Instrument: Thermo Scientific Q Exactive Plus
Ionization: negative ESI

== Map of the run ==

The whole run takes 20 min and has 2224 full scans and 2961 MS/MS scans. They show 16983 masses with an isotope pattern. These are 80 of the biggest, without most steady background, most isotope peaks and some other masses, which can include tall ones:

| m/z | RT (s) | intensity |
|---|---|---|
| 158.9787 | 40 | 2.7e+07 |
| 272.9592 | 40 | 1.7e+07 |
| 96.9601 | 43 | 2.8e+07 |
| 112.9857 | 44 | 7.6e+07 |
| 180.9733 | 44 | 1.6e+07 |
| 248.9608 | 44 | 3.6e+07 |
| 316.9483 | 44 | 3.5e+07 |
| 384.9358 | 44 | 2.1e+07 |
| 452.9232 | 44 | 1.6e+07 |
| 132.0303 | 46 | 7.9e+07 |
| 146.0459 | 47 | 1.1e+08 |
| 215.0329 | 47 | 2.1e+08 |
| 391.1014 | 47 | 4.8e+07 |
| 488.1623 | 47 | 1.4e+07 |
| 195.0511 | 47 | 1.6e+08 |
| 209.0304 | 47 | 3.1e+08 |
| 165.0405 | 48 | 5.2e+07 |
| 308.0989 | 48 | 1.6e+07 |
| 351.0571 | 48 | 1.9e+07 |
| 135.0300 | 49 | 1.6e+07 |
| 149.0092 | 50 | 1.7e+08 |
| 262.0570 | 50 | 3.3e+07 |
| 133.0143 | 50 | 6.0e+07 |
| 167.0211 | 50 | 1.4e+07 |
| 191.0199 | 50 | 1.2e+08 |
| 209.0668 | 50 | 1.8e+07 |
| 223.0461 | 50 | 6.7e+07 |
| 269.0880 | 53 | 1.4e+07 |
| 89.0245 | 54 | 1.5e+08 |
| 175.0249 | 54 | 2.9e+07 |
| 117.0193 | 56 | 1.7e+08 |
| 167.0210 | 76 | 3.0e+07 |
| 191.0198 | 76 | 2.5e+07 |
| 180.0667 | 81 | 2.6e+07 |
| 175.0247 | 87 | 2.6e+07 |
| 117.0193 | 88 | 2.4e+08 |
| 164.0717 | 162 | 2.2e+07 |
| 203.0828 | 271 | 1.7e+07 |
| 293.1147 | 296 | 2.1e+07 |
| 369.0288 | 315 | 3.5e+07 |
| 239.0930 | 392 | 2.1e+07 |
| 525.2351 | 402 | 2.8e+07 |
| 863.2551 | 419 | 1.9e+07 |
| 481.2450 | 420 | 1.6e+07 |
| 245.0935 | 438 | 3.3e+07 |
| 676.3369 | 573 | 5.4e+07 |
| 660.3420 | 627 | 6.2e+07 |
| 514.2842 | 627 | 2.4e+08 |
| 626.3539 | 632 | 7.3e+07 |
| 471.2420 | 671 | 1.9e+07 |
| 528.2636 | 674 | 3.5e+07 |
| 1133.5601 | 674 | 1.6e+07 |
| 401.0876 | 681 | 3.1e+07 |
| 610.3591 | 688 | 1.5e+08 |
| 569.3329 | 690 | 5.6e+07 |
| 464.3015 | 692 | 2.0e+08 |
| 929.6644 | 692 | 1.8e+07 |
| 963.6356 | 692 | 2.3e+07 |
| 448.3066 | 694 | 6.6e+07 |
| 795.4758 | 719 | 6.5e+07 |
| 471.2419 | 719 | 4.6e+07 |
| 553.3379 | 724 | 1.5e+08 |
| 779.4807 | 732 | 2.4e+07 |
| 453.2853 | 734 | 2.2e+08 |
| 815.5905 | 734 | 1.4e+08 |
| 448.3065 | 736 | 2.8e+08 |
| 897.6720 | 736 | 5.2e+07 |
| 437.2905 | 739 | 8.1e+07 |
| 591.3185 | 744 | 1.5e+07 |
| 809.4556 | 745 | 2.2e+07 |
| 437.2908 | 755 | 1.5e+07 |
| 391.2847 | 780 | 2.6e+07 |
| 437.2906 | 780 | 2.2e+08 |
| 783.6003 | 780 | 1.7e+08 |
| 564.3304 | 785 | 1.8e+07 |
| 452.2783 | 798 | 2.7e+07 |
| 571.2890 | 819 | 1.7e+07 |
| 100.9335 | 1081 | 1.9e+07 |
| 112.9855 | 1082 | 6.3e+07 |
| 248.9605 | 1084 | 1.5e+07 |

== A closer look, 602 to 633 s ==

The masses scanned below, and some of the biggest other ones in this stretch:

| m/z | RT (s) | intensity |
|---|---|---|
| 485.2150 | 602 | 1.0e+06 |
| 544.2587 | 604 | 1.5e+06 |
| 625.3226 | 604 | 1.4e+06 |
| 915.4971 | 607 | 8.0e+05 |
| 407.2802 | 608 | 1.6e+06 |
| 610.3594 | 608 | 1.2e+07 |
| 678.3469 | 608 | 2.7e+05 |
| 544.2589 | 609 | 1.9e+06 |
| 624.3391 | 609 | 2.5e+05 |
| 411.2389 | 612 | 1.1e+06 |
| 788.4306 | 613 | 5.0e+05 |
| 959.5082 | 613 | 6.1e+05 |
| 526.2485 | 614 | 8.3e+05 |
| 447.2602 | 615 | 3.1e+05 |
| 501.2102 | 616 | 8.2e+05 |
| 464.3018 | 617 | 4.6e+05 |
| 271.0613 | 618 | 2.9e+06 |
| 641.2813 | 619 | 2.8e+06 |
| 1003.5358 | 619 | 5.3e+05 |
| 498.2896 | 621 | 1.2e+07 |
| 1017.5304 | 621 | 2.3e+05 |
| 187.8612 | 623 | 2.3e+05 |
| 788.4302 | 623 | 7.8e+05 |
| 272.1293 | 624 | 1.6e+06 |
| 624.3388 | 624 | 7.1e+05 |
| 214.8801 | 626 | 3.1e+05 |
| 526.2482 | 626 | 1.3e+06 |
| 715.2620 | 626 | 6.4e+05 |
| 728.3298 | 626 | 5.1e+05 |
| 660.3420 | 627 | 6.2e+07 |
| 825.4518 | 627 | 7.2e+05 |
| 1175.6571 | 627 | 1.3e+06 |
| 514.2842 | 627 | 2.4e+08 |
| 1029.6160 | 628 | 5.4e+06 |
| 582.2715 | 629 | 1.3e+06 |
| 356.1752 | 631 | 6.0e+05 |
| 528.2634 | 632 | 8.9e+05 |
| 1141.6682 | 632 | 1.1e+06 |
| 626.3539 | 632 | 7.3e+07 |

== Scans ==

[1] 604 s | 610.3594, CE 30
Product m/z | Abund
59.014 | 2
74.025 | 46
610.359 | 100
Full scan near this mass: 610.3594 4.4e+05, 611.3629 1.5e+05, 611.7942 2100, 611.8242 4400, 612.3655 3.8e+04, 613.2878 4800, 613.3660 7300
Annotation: Ion C32H52NO10-, likely [M-H]- of C32H53NO10; structure open. Estimated probability 0.98. Likely class: Steroids and steroid derivatives.
Peak assignments:
  59.014: C2H3O2-
  74.025: C2H4NO2-
  610.359: C32H52NO10- (precursor)
Structure candidates for C32H53NO10 [M-H]-, most likely first:
  0.29 CC(CCC(=O)NCC(=O)O)C1CCC2C3CCC4CC(OC5OC(CO)C(O)C(O)C5O)CCC4(C)C3CC(O)C12C
  0.07 CC(CCC(=O)NCC(=O)O)C1CCC2C3C(O)CC4CC(OC5OC(CO)C(O)C(O)C5O)CCC4(C)C3CCC12C (in silico)
  0.64 something else

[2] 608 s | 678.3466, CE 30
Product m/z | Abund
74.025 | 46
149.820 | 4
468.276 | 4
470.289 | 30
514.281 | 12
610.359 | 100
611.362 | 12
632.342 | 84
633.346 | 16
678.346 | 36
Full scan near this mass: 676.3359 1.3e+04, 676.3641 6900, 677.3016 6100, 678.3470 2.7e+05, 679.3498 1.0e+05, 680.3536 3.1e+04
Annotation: Comes out with scan 1, and the two masses fit one molecule, C32H53NO10, as [M-H]- there and [M-H+HCOONa]- here. The ion is then C33H53NNaO12-.
Peak assignments:
  74.025: C2H4NO2-
  632.342: C32H51NNaO10- loss of CH2O2
  678.346: C33H53NNaO12- (precursor)

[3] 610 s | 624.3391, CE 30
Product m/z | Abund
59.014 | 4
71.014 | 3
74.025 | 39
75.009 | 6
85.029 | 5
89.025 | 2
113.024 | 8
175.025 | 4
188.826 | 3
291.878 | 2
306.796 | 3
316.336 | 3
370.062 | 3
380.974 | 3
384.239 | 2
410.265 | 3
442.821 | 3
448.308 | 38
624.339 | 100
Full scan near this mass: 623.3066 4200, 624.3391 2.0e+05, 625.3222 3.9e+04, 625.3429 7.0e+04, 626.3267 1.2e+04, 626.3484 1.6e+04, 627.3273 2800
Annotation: Ion C32H50NO11-, likely [M-H]- of C32H51NO11; structure open. Estimated probability 0.96. Likely class: Steroids and steroid derivatives.
Peak assignments:
  59.014: C2H3O2-
  71.014: C3H3O2-
  74.025: C2H4NO2-
  75.009: C2H3O3-
  85.029: C4H5O2-
  89.025: C3H5O3-
  113.024: C5H5O3-
  175.025: C6H7O6-
  384.239: C20H34NO6-
  448.308: C26H42NO5-
  624.339: C32H50NO11- (precursor)
Structure candidates for C32H51NO11 [M-H]-, most likely first:
  0.18 Glycochenodeoxycholic acid 3-glucuronide, CC(CCC(=O)NCC(=O)O)C1CCC2C3C(O)CC4CC(OC5OC(C(=O)O)C(O)C(O)C5O)CCC4(C)C3CCC12C
  0.04 CC(CCC(=O)NCC(=O)O)C1CCC2C3CCC4CC(OC5OC(C(=O)O)C(O)C(O)C5O)CCC4(C)C3CC(O)C12C (in silico)
  0.78 something else

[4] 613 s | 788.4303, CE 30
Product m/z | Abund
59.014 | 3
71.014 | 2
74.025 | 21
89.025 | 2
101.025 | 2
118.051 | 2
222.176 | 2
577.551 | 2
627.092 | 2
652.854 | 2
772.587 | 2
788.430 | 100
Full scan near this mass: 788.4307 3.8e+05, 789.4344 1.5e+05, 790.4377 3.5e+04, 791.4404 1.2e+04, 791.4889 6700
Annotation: Low-mass fragments fit 118.051 C4H8NO3-, 101.025 C4H5O3-, 89.025 C3H5O3-, 74.025 C2H4NO2-, 71.014 C3H3O2-, 59.014 C2H3O2-. Often a marker: 74.025 (glycinate); isomers are possible.

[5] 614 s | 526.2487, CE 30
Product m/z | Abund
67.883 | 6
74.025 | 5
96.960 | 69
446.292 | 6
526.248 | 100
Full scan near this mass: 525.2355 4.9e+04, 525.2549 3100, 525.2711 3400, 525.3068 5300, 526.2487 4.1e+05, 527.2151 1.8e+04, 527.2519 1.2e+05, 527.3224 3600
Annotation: Ion C26H40NO8S-, likely [M-H]- of C26H41NO8S; structure open. Estimated probability 0.98. Likely class: Steroids and steroid derivatives.
Peak assignments:
  74.025: C2H4NO2-
  96.960: HO4S-
  446.292: C26H40NO5- loss of SO3
  526.248: C26H40NO8S- (precursor)
Structure candidates for C26H41NO8S [M-H]-, most likely first:
  0.24 CC(CCC(=O)NCC(=O)O)C1CCC2C3C(O)C=C4CC(OS(=O)(=O)O)CCC4(C)C3CCC12C
  0.76 something else

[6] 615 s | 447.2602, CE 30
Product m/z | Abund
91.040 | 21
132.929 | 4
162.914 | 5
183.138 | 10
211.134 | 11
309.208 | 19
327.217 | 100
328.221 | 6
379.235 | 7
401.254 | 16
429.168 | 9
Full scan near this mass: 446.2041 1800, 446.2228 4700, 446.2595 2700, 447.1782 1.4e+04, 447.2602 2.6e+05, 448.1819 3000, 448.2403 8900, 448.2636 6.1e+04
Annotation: The ion is C22H39O9-. Estimated probability 0.99. Likely class: Fatty Acyls.
Peak assignments:
  91.040: C3H7O3-
  183.138: C11H19O2-
  211.134: C12H19O3-
  309.208: C18H29O4-
  327.217: C18H31O5-
  379.235: C18H35O8- loss of C4H4O
  401.254: C21H37O7- loss of CH2O2

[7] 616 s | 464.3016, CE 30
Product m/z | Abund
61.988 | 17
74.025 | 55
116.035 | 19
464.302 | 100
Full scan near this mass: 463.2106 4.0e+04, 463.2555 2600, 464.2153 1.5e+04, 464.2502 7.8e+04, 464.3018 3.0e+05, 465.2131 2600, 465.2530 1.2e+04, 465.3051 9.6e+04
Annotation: The ion is C26H42NO6-. Estimated probability 0.99. Likely class: Steroids and steroid derivatives.
Peak assignments:
  74.025: C2H4NO2-
  116.035: C4H6NO3-
  464.302: C26H42NO6- (precursor)

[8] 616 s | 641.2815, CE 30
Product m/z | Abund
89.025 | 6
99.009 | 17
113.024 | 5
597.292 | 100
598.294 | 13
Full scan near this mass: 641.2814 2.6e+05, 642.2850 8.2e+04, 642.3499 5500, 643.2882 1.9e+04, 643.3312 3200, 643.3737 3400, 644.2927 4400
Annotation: Ion C31H45O14-, likely [M-H]- of C31H46O14; structure open. Estimated probability 0.92.
Peak assignments:
  89.025: C3H5O3-
  99.009: C4H3O3-
  113.024: C5H5O3-
  597.292: C30H45O12- loss of CO2

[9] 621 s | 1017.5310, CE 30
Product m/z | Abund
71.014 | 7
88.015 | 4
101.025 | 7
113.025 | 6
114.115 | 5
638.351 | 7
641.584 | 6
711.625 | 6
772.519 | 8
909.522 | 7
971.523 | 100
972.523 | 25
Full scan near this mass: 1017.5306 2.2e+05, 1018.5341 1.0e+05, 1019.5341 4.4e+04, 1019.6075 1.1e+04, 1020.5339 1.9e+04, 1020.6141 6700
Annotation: Losses from the precursor: CH2O2 to 971.523. Low-mass fragments fit 113.025 C5H5O3-, 101.025 C4H5O3-, 71.014 C3H3O2-.

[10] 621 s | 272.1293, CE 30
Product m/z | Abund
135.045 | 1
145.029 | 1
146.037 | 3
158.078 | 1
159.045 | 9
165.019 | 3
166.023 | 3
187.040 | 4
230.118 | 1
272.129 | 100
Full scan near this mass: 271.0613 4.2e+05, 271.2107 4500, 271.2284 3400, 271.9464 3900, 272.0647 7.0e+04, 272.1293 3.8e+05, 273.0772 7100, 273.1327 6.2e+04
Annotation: Ion C16H18NO3-, likely [M-H]- of C16H19NO3; structure open. Estimated probability 0.96.
Peak assignments:
  135.045: C8H7O2-
  145.029: C9H5O2-
  146.037: C9H6O2-•
  159.045: C10H7O2-
  187.040: C11H7O3- loss of C5H11N
  230.118: C14H16NO2- loss of C2H2O
  272.129: C16H18NO3- (precursor)
Structure candidates for C16H19NO3 [M-H]-, most likely first:
  0.24 O=C(C=CC=Cc1ccc(O)c(O)c1)N1CCCCC1
  0.76 something else

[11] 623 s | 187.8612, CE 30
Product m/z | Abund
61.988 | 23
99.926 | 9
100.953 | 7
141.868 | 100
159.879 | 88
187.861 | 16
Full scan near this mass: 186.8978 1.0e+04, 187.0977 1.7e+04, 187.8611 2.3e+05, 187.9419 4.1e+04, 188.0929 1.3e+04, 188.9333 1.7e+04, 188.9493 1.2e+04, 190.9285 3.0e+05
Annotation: Likely inorganic or metal-containing ion. Estimated probability 0.80.

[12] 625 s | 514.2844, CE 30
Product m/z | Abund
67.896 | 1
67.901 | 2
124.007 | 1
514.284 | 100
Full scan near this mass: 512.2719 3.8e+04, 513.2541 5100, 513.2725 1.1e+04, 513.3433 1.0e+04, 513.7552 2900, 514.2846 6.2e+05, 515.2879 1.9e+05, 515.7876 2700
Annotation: The ion is C26H44NO7S-. A better scan would help confirm this.

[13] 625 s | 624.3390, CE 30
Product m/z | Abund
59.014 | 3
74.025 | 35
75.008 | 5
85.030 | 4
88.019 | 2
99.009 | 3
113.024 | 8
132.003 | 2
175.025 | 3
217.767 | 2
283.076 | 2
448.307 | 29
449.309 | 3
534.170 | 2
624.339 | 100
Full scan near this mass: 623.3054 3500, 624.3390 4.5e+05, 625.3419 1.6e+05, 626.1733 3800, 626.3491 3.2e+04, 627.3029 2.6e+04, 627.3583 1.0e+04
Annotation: Ion C32H50NO11-, likely [M-H]- of C32H51NO11; structure open. Estimated probability 0.97. Likely class: Steroids and steroid derivatives.
Peak assignments:
  59.014: C2H3O2-
  74.025: C2H4NO2-
  75.008: C2H3O3-
  85.030: C4H5O2-
  99.009: C4H3O3-
  113.024: C5H5O3-
  175.025: C6H7O6-
  283.076: C20H11O2-
  448.307: C26H42NO5-
  624.339: C32H50NO11- (precursor)
Structure candidates for C32H51NO11 [M-H]-, most likely first:
  0.18 Glycochenodeoxycholic acid 3-glucuronide, CC(CCC(=O)NCC(=O)O)C1CCC2C3C(O)CC4CC(OC5OC(C(=O)O)C(O)C(O)C5O)CCC4(C)C3CCC12C
  0.04 CC(CCC(=O)NCC(=O)O)C1CCC2C3CCC4CC(OC5OC(C(=O)O)C(O)C(O)C5O)CCC4(C)C3CC(O)C12C (in silico)
  0.78 something else

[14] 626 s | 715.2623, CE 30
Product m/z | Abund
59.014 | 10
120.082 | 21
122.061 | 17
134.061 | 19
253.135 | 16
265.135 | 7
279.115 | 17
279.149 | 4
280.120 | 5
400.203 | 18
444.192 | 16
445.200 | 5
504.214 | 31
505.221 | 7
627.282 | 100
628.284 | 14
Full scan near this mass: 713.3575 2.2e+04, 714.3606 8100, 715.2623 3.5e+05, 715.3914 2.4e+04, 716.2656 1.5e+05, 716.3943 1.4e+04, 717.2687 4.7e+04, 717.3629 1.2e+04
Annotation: Best ion formula, uncertain: C37H39N4O11-. Estimated probability 0.58.
Peak assignments:
  59.014: C2H3O2-
  120.082: C8H10N-
  122.061: C7H8NO-
  134.061: C8H8NO-
  253.135: C16H17N2O-
  265.135: C17H17N2O-
  279.115: C17H15N2O2-
  400.203: C25H26N3O2-
  444.192: C26H26N3O4-
  504.214: C28H30N3O6-
  505.221: C25H33N2O9-
  627.282: C35H39N4O7- loss of C2O4
Structure candidates for C37H40N4O11 [M-H]-, most likely first:
  0.22 Bn-NCC-1, C=CC1=C(C)C(Cc2[nH]c(C3c4[nH]c(Cc5[nH]c(C=O)c(C)c5CCOC(=O)CC(=O)O)c(C)c4C(=O)C3C(=O)O)c(CCC(=O)O)c2C)NC1=O
  0.78 something else

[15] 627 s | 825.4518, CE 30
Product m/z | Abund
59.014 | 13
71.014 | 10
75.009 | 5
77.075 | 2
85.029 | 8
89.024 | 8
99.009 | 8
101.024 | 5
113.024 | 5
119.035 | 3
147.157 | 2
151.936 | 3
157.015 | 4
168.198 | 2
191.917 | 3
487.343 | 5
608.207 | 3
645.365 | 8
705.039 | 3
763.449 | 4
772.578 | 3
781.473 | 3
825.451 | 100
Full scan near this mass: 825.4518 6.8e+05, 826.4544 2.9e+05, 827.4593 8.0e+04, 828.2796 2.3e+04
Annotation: Low-mass fragments fit 113.024 C5H5O3-, 101.024 C4H5O3-, 99.009 C4H3O3-, 89.024 C3H5O3-, 85.029 C4H5O2-, 75.009 C2H3O3-, 71.014 C3H3O2-, 59.014 C2H3O2-. Often a marker: 113.024 (hexuronic acid or hexose fragment), 89.024 (lactate); isomers are possible.

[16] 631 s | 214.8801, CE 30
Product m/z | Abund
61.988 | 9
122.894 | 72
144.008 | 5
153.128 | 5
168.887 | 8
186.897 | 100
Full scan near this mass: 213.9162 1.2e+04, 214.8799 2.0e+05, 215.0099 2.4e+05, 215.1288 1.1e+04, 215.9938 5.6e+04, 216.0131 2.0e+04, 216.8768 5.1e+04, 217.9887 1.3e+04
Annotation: Likely inorganic or metal-containing ion. Estimated probability 0.80. The spectrum may be mixed.

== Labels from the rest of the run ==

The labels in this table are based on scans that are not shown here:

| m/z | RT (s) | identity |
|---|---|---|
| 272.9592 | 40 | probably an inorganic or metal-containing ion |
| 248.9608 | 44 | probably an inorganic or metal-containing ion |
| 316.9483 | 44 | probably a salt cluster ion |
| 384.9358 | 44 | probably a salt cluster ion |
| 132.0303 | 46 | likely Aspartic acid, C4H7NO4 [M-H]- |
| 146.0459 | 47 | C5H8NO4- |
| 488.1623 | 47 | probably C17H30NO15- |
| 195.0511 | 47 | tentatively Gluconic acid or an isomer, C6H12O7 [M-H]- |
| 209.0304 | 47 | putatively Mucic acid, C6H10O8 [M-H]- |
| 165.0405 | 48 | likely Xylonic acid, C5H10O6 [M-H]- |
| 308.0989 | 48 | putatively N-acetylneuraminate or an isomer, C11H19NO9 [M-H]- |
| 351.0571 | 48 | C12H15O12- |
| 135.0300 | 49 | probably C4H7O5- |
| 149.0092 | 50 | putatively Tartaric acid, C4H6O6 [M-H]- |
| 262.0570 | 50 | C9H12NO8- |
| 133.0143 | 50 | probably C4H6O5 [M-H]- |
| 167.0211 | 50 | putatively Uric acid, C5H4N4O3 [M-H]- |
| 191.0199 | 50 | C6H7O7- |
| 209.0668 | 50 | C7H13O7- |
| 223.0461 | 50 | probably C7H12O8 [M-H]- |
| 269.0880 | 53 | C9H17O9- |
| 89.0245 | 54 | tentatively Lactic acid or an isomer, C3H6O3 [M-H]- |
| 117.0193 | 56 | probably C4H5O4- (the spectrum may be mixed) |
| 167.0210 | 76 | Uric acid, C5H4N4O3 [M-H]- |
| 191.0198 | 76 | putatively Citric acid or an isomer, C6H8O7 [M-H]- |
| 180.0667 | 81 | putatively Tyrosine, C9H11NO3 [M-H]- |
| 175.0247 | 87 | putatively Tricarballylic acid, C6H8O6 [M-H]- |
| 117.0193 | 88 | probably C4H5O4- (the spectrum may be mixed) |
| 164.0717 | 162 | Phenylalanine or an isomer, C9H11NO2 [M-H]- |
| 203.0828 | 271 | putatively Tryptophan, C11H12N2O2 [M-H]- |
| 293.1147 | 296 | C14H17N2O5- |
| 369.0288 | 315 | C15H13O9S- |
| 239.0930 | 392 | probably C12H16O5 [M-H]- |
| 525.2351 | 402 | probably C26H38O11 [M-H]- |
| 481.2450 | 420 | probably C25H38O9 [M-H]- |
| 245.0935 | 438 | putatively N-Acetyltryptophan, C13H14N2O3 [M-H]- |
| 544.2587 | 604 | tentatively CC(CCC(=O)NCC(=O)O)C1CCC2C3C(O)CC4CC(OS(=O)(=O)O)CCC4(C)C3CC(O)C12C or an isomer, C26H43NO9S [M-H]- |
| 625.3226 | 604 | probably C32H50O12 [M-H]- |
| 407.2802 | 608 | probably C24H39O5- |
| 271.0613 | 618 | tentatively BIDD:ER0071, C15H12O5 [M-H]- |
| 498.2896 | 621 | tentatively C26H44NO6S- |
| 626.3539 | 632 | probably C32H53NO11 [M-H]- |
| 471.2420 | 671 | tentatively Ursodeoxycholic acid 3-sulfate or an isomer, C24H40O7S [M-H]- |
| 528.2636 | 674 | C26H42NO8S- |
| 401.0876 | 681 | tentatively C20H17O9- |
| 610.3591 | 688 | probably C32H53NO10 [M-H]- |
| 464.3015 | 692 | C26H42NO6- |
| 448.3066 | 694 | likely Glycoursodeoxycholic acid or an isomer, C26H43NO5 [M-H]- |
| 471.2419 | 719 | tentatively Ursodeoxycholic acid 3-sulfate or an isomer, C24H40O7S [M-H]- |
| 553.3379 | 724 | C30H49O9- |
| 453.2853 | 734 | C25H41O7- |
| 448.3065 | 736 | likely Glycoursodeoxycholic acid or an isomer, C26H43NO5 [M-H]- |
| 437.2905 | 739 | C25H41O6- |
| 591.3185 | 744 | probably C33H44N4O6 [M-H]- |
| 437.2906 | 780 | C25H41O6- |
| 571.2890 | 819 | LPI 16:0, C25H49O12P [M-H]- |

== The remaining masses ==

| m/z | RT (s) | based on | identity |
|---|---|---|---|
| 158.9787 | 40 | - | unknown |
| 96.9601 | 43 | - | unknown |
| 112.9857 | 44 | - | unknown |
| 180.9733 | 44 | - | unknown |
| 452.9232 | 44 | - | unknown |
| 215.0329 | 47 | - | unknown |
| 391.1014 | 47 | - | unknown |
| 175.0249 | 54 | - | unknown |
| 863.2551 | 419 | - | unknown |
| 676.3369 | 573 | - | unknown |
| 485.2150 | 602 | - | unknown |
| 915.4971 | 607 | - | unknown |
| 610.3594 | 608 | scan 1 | probably C32H53NO10 [M-H]- |
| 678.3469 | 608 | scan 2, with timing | probably [M-H+HCOONa]- of the molecule that gives 610.3594 (C32H53NO10) |
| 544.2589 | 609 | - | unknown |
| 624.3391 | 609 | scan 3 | probably C32H51NO11 [M-H]- |
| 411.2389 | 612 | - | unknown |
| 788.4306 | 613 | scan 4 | unknown |
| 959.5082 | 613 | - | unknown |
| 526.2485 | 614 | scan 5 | probably C26H41NO8S [M-H]- |
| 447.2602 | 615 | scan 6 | C22H39O9- |
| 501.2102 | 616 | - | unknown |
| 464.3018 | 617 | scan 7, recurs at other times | C26H42NO6- (perhaps background, or a peak's tail) |
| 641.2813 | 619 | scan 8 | probably C31H46O14 [M-H]- |
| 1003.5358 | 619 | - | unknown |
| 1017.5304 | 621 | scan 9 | unknown |
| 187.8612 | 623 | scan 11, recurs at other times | probably an inorganic or metal-containing ion (perhaps background, or a peak's tail) |
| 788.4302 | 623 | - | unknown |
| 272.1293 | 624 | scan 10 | probably C16H19NO3 [M-H]- |
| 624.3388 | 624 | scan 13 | probably C32H51NO11 [M-H]- |
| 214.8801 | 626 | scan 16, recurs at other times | probably an inorganic or metal-containing ion (perhaps background, or a peak's tail) |
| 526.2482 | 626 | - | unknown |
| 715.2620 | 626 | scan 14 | tentatively C37H39N4O11- |
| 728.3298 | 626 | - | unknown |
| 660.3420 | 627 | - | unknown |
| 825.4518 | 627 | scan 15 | unknown |
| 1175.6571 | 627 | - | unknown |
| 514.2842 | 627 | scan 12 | probably C26H44NO7S- |
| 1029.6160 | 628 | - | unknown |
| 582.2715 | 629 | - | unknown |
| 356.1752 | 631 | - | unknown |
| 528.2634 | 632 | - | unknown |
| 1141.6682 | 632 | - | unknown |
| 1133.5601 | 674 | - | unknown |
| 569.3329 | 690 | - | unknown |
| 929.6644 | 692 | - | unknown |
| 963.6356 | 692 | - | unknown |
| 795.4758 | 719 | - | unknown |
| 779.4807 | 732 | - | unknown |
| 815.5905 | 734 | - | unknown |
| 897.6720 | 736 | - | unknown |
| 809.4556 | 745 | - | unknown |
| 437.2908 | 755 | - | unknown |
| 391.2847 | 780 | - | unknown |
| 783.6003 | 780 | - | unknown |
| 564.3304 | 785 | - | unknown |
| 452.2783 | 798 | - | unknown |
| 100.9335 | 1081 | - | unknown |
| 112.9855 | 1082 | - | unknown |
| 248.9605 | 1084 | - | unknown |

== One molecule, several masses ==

- At 608 s, 2 masses probably come from one molecule, C32H53NO10: 610.3594 [M-H]- and 678.3469 [M-H+HCOONa]-.